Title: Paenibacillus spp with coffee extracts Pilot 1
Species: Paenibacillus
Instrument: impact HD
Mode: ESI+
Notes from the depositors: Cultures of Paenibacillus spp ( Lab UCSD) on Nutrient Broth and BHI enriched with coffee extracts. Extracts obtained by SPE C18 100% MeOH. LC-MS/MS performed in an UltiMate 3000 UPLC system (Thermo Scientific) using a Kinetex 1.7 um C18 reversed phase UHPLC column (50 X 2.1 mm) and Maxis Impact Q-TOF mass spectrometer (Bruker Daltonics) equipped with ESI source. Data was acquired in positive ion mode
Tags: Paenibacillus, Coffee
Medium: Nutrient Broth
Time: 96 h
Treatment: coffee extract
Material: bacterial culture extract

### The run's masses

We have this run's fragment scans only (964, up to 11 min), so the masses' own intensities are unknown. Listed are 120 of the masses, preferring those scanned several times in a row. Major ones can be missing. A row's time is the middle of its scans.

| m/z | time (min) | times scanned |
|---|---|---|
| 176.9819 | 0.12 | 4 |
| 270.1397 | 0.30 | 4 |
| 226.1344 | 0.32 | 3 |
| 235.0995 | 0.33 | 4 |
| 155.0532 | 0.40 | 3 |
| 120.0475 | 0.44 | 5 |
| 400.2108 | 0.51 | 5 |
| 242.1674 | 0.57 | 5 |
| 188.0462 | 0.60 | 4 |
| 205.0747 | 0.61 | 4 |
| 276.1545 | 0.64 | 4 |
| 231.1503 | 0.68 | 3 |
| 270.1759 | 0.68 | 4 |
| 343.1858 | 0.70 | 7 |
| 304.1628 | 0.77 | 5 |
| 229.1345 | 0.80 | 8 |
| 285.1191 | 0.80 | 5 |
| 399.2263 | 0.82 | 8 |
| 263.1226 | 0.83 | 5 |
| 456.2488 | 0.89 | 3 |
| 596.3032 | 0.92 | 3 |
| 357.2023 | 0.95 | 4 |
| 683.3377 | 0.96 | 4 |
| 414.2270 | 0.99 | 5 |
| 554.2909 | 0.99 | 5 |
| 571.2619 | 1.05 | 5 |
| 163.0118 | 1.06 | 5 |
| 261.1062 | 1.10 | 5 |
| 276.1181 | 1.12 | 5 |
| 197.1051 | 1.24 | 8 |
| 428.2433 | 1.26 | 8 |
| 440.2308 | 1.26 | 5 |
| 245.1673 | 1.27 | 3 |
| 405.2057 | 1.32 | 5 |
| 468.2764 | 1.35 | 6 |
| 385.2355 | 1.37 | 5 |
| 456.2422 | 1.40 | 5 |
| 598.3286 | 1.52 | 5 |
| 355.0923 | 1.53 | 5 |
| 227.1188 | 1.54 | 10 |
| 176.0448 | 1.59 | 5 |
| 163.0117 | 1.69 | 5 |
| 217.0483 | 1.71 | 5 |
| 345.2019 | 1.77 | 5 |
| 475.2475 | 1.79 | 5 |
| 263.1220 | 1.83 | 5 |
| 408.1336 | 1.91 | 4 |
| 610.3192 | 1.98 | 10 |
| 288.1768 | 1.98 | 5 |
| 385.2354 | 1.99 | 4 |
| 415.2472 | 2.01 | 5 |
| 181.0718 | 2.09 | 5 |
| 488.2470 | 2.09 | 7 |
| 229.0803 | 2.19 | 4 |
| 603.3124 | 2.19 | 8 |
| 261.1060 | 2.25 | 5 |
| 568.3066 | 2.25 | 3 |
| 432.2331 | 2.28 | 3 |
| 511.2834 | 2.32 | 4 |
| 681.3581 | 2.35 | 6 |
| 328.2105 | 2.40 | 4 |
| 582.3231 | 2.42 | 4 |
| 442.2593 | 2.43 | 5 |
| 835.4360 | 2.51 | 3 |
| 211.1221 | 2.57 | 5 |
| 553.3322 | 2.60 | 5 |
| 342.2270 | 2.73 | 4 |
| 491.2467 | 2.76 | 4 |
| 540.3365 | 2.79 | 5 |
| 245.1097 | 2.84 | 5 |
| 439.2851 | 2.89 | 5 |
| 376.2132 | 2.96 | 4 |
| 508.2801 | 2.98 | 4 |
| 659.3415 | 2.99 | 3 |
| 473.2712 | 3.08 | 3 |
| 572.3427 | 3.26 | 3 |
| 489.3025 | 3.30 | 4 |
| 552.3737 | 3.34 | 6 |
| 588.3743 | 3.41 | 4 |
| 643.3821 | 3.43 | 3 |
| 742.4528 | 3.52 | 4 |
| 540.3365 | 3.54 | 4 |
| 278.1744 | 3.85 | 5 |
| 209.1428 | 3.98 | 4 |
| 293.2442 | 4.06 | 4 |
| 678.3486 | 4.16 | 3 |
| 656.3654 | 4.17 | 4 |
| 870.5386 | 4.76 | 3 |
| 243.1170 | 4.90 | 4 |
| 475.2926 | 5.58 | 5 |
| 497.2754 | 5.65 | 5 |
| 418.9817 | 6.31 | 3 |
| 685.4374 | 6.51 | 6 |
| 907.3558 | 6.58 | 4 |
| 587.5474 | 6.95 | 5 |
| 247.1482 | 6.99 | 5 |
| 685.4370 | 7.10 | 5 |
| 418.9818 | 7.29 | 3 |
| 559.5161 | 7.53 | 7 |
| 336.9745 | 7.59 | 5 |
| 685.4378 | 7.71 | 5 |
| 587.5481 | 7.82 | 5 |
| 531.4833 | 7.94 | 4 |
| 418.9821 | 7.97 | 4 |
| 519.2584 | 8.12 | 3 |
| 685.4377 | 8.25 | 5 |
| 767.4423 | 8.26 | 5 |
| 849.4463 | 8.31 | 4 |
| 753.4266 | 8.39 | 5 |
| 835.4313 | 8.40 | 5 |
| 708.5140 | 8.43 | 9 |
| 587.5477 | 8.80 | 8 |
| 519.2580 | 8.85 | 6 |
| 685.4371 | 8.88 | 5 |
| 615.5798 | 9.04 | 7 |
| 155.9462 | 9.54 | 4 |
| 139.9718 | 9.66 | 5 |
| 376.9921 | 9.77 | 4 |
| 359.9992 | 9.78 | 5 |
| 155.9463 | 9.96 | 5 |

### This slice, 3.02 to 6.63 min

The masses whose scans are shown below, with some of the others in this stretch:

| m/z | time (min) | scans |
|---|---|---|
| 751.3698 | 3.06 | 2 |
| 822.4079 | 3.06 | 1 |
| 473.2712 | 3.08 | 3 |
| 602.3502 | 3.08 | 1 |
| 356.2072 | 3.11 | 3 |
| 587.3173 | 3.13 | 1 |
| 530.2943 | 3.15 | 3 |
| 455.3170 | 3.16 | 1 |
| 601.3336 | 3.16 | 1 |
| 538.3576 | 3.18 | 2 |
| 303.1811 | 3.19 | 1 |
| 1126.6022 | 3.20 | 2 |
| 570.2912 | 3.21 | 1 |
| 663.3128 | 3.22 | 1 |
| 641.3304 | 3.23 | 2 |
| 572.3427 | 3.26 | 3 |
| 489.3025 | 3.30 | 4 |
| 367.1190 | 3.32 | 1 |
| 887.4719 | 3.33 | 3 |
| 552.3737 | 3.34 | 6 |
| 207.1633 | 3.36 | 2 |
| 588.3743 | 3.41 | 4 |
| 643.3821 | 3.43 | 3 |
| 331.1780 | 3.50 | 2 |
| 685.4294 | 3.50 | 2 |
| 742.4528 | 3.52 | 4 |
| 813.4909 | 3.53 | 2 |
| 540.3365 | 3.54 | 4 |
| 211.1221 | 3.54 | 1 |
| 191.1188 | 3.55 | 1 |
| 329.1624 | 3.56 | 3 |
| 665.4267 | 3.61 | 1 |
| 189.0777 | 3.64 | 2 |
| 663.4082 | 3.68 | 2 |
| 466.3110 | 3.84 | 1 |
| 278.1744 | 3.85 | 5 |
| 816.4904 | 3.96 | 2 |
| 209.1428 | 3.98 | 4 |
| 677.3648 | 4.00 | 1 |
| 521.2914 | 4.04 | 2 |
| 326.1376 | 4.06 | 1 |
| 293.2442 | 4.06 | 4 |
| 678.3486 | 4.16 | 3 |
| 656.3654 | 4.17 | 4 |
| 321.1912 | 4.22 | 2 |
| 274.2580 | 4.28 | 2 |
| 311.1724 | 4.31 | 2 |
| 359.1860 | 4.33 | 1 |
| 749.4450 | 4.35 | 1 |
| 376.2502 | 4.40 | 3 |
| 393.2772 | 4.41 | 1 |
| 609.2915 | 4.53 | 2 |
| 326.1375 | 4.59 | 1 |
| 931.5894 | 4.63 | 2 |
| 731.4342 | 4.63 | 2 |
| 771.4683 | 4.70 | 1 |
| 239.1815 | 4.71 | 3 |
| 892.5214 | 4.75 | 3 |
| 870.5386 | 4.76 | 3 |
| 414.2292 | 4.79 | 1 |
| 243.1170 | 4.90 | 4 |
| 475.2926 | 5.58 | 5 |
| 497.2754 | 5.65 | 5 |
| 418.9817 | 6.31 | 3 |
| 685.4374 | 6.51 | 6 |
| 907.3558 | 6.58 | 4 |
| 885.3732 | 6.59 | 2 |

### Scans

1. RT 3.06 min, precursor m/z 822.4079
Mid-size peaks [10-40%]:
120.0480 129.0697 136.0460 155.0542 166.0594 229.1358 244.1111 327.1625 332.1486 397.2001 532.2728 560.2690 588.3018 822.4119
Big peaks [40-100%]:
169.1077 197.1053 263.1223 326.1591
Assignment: Low-mass fragments fit 169.1077 C7H13N4O+.

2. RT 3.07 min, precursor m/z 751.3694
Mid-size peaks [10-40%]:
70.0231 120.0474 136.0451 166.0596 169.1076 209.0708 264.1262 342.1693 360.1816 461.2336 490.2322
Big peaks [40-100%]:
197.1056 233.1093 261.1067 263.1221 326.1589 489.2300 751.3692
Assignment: Tentative composition C38H51N6O10+. The call may need more than this one scan. (p = 0.54).
Structure candidates for C38H50N6O10 [M+H]+, most likely first:
  CC(C)C(NC(=O)C1CCCN1C(=O)C(N)Cc1ccc(O)cc1)C(=O)NC(CCC(=O)O)C(=O)N1CCCC1C(=O)NC(Cc1ccccc1)C(=O)O 0.35
  other 0.65
Annotated peaks:
  169.1076: C7H13N4O+
  197.1056: C10H15NO3+•
  209.0708: C13H9N2O+
  261.1067: C8H15N5O5+•
  326.1589: C16H24NO6+
  342.1693: C20H24NO4+
  489.2300: C19H33N6O9+

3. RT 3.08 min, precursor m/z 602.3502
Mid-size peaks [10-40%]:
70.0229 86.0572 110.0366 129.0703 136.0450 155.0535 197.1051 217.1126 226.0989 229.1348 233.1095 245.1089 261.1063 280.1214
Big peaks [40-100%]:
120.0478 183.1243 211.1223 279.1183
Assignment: Unassigned.

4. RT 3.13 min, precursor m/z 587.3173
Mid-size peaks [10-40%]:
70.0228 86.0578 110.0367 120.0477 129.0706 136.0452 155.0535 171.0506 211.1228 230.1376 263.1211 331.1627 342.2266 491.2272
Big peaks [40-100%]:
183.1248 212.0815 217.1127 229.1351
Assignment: Not annotated.

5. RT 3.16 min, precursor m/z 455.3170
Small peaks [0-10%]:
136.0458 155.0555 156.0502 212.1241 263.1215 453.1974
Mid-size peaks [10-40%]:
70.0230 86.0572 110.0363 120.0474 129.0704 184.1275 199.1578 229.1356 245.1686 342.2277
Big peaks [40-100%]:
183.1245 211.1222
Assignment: Not annotated.

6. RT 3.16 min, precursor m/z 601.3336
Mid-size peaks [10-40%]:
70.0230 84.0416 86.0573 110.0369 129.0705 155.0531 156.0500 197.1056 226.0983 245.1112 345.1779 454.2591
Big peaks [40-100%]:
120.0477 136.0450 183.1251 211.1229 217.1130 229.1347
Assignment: Not annotated.

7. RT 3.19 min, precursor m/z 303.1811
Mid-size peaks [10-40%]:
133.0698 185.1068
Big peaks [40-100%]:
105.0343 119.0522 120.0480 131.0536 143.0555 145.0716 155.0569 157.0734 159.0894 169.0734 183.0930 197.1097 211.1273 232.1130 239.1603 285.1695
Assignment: Precursor loses H2O to 285.1695.

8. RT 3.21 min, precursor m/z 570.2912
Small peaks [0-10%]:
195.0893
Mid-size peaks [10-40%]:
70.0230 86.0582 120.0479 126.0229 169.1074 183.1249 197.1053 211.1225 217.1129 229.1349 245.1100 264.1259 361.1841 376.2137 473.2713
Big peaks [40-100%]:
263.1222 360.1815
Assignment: No annotation.

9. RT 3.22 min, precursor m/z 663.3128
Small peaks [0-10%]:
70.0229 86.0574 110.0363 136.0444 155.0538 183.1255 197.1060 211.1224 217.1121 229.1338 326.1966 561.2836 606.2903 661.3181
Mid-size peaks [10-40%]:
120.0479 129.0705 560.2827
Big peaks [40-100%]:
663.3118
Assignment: Unknown.

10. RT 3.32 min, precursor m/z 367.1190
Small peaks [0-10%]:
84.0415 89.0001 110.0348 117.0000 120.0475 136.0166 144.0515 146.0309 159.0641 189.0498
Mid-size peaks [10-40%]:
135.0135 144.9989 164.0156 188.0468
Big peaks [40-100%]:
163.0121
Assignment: No confident match or formula.

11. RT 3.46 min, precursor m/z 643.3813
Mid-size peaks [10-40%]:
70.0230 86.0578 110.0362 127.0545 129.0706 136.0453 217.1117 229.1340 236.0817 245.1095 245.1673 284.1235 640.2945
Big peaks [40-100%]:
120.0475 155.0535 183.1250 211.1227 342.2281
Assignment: Low-mass fragments fit 127.0545 C10H7+.

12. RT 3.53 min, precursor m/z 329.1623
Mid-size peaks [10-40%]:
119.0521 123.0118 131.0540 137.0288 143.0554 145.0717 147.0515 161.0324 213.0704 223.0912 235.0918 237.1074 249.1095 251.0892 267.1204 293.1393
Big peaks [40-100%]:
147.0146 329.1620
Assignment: Precursor loses 2 H2O to 293.1393.

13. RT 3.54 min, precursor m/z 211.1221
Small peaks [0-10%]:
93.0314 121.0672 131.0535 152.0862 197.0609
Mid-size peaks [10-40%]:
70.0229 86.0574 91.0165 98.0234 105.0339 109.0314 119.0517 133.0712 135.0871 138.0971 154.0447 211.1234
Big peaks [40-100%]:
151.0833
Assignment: No confident match or formula.

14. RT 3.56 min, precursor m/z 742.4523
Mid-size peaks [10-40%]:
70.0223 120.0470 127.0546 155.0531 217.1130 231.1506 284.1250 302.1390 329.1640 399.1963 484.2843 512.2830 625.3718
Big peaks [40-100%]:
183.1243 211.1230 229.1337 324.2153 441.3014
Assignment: Tentative composition C38H60N7O8+. The call may need more than this one scan. (p = 0.59).
Structure candidates for C38H59N7O8 [M+H]+, most likely first:
  CCC(C)C(NC(=O)C(NC(=O)C1CCCN1C(=O)C(Cc1ccccc1)NC(=O)C1CCCN1C(=O)CN)C(C)CC)C(=O)NC(C(=O)O)C(C)C 0.13
  CCC(C)C(NC(=O)C1CCCN1C(=O)C(Cc1ccccc1)NC(=O)C1CCCN1C(=O)CN)C(=O)NC(CC(C)C)C(=O)NC(C(=O)O)C(C)C 0.07
  other 0.80
Annotated peaks:
  127.0546: C10H7+
  183.1243: C8H15N4O+
  211.1230: C14H15N2+
  229.1337: C14H17N2O+
  329.1640: C22H21N2O+
  399.1963: C27H27O3+
  484.2843: C29H40O6+•
  512.2830: C22H38N7O7+

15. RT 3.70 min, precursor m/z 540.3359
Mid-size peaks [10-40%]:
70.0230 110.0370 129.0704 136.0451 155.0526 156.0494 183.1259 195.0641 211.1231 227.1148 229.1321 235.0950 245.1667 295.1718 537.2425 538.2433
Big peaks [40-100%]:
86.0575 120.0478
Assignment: Unknown.

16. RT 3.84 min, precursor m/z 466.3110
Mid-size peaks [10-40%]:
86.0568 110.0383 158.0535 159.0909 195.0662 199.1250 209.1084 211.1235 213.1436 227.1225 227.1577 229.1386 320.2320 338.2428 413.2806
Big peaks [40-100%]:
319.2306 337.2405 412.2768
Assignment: Precursor loses 3 H2O to 412.2768. Low-mass fragments fit 159.0909 C10H11N2+.

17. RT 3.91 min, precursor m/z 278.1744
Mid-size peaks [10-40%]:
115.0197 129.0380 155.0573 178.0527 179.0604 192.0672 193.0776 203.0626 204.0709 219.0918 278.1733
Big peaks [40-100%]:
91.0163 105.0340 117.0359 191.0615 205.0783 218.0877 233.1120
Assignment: Unknown.

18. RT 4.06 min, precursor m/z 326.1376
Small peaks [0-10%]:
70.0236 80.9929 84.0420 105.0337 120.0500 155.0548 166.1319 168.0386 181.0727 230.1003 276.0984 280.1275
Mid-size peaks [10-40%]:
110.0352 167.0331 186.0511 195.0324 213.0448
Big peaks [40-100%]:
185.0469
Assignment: Tentative composition C19H20NO4+. This scan alone may not settle the call. (p = 0.67).
Annotated peaks:
  105.0337: C7H5O+
  110.0352: C6H6O2+•
  167.0331: C8H7O4+
  185.0469: C11H7NO2+•

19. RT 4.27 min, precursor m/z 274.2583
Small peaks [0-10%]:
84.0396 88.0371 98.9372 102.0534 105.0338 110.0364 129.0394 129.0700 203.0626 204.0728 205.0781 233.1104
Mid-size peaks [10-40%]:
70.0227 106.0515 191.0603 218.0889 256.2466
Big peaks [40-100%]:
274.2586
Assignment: Precursor loses H2O to 256.2466.

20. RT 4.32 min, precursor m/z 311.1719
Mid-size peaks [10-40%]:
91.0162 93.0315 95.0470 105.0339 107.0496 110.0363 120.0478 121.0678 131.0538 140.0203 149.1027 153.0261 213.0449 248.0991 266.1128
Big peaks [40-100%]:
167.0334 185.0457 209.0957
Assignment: Precursor loses C2H7N to 266.1128. Low-mass fragments fit 107.0496 C7H7O+. Ranked ion formulas (unconfirmed): C14H23N4O4+ 0.09.

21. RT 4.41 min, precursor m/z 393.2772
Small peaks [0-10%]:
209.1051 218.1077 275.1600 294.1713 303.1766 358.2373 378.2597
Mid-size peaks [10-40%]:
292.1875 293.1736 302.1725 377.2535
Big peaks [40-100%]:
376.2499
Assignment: Precursor loses NH3 to 376.2499. Ranked ion formulas (unconfirmed): C22H37N2O4+ 0.59; C19H41N2O4S+ 0.23. If right, neutral C22H36N2O4, [M+H]+. Assuming C22H37N2O4+: assigned ions: 376.2499 C22H34NO4+, 293.1736 C17H25O4+.

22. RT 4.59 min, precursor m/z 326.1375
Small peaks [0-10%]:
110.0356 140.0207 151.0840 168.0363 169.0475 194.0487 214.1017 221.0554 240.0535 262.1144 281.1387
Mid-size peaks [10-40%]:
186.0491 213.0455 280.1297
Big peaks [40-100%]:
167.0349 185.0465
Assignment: Tentative composition C19H20NO4+. This scan alone may not settle the call. (p = 0.67).
Annotated peaks:
  167.0349: C8H7O4+
  185.0465: C11H7NO2+•

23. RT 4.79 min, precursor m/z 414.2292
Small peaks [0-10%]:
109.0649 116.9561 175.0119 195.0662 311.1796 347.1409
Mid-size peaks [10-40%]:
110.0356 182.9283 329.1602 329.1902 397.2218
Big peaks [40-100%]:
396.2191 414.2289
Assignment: Precursor loses H2O to 396.2191. Low-mass fragments fit 109.0649 C7H9O+.

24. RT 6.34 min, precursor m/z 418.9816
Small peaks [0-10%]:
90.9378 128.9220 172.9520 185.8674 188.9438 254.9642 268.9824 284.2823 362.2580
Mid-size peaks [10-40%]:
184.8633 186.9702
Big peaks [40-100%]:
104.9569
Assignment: Likely inorganic or metal-containing ion. (p = 0.80)

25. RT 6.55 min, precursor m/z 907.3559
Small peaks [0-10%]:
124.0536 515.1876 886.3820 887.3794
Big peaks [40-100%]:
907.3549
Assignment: Tentative composition C42H60NaO20+. This scan alone may not settle the call.

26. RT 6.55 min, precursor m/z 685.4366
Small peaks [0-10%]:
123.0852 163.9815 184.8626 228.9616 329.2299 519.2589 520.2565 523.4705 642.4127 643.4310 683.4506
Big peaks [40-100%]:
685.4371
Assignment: Tentative composition C42H63NaO4P+. Another ion of the same compound would help confirm this.

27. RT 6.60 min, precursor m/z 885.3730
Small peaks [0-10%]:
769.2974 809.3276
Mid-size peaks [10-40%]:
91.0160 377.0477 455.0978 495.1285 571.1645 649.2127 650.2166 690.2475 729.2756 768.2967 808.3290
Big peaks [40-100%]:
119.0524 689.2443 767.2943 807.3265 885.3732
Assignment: Tentative composition C42H61O20+. Another ion of the same compound would help confirm this.

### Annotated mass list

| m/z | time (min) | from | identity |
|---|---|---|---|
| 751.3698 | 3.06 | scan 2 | tentatively C38H51N6O10+ |
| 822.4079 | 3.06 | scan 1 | not assigned |
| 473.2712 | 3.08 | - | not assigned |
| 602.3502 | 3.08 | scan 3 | not assigned |
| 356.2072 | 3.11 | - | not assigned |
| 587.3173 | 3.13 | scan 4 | not assigned |
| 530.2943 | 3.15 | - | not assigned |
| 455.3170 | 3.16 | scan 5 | not assigned |
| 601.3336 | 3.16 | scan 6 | not assigned |
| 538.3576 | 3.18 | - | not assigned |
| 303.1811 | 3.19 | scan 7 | not assigned |
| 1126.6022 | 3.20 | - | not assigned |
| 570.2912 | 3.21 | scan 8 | not assigned |
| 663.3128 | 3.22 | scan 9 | not assigned |
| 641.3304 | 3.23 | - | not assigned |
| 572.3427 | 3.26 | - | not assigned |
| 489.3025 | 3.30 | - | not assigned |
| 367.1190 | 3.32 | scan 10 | not assigned |
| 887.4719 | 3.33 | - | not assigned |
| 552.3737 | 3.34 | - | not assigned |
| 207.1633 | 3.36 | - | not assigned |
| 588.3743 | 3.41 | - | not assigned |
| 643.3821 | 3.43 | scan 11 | not assigned |
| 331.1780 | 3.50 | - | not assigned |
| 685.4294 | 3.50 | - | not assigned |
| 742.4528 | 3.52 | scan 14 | tentatively C38H60N7O8+ |
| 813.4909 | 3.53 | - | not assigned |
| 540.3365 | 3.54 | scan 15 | not assigned |
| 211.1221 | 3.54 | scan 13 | not assigned |
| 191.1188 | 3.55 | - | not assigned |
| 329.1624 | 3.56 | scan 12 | not assigned |
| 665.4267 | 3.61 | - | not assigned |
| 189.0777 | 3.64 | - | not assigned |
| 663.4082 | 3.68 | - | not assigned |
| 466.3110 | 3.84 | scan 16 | not assigned |
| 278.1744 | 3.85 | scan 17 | not assigned |
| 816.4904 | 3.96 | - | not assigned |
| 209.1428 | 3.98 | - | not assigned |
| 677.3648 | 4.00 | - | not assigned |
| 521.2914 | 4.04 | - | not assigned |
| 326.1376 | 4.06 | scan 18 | tentatively C19H20NO4+ |
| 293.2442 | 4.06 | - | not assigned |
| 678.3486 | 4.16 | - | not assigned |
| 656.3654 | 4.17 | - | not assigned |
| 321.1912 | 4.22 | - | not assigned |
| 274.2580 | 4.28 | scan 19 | not assigned |
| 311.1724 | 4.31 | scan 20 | not assigned |
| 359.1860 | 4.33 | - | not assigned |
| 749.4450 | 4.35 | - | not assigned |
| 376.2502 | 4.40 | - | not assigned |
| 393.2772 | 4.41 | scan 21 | not assigned |
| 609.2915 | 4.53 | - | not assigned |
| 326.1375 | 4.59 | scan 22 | tentatively C19H20NO4+ |
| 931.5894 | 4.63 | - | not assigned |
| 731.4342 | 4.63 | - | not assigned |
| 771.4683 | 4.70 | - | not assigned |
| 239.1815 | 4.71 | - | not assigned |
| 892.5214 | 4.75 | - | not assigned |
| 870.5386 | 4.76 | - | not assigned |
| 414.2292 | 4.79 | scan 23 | not assigned |
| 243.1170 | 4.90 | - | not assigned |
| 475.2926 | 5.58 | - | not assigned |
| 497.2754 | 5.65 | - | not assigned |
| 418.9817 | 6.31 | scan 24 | probably an inorganic or metal-containing ion |
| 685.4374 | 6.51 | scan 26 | tentatively C42H63NaO4P+ |
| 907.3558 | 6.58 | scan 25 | tentatively C42H60NaO20+ |
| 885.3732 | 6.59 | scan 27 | tentatively C42H61O20+ |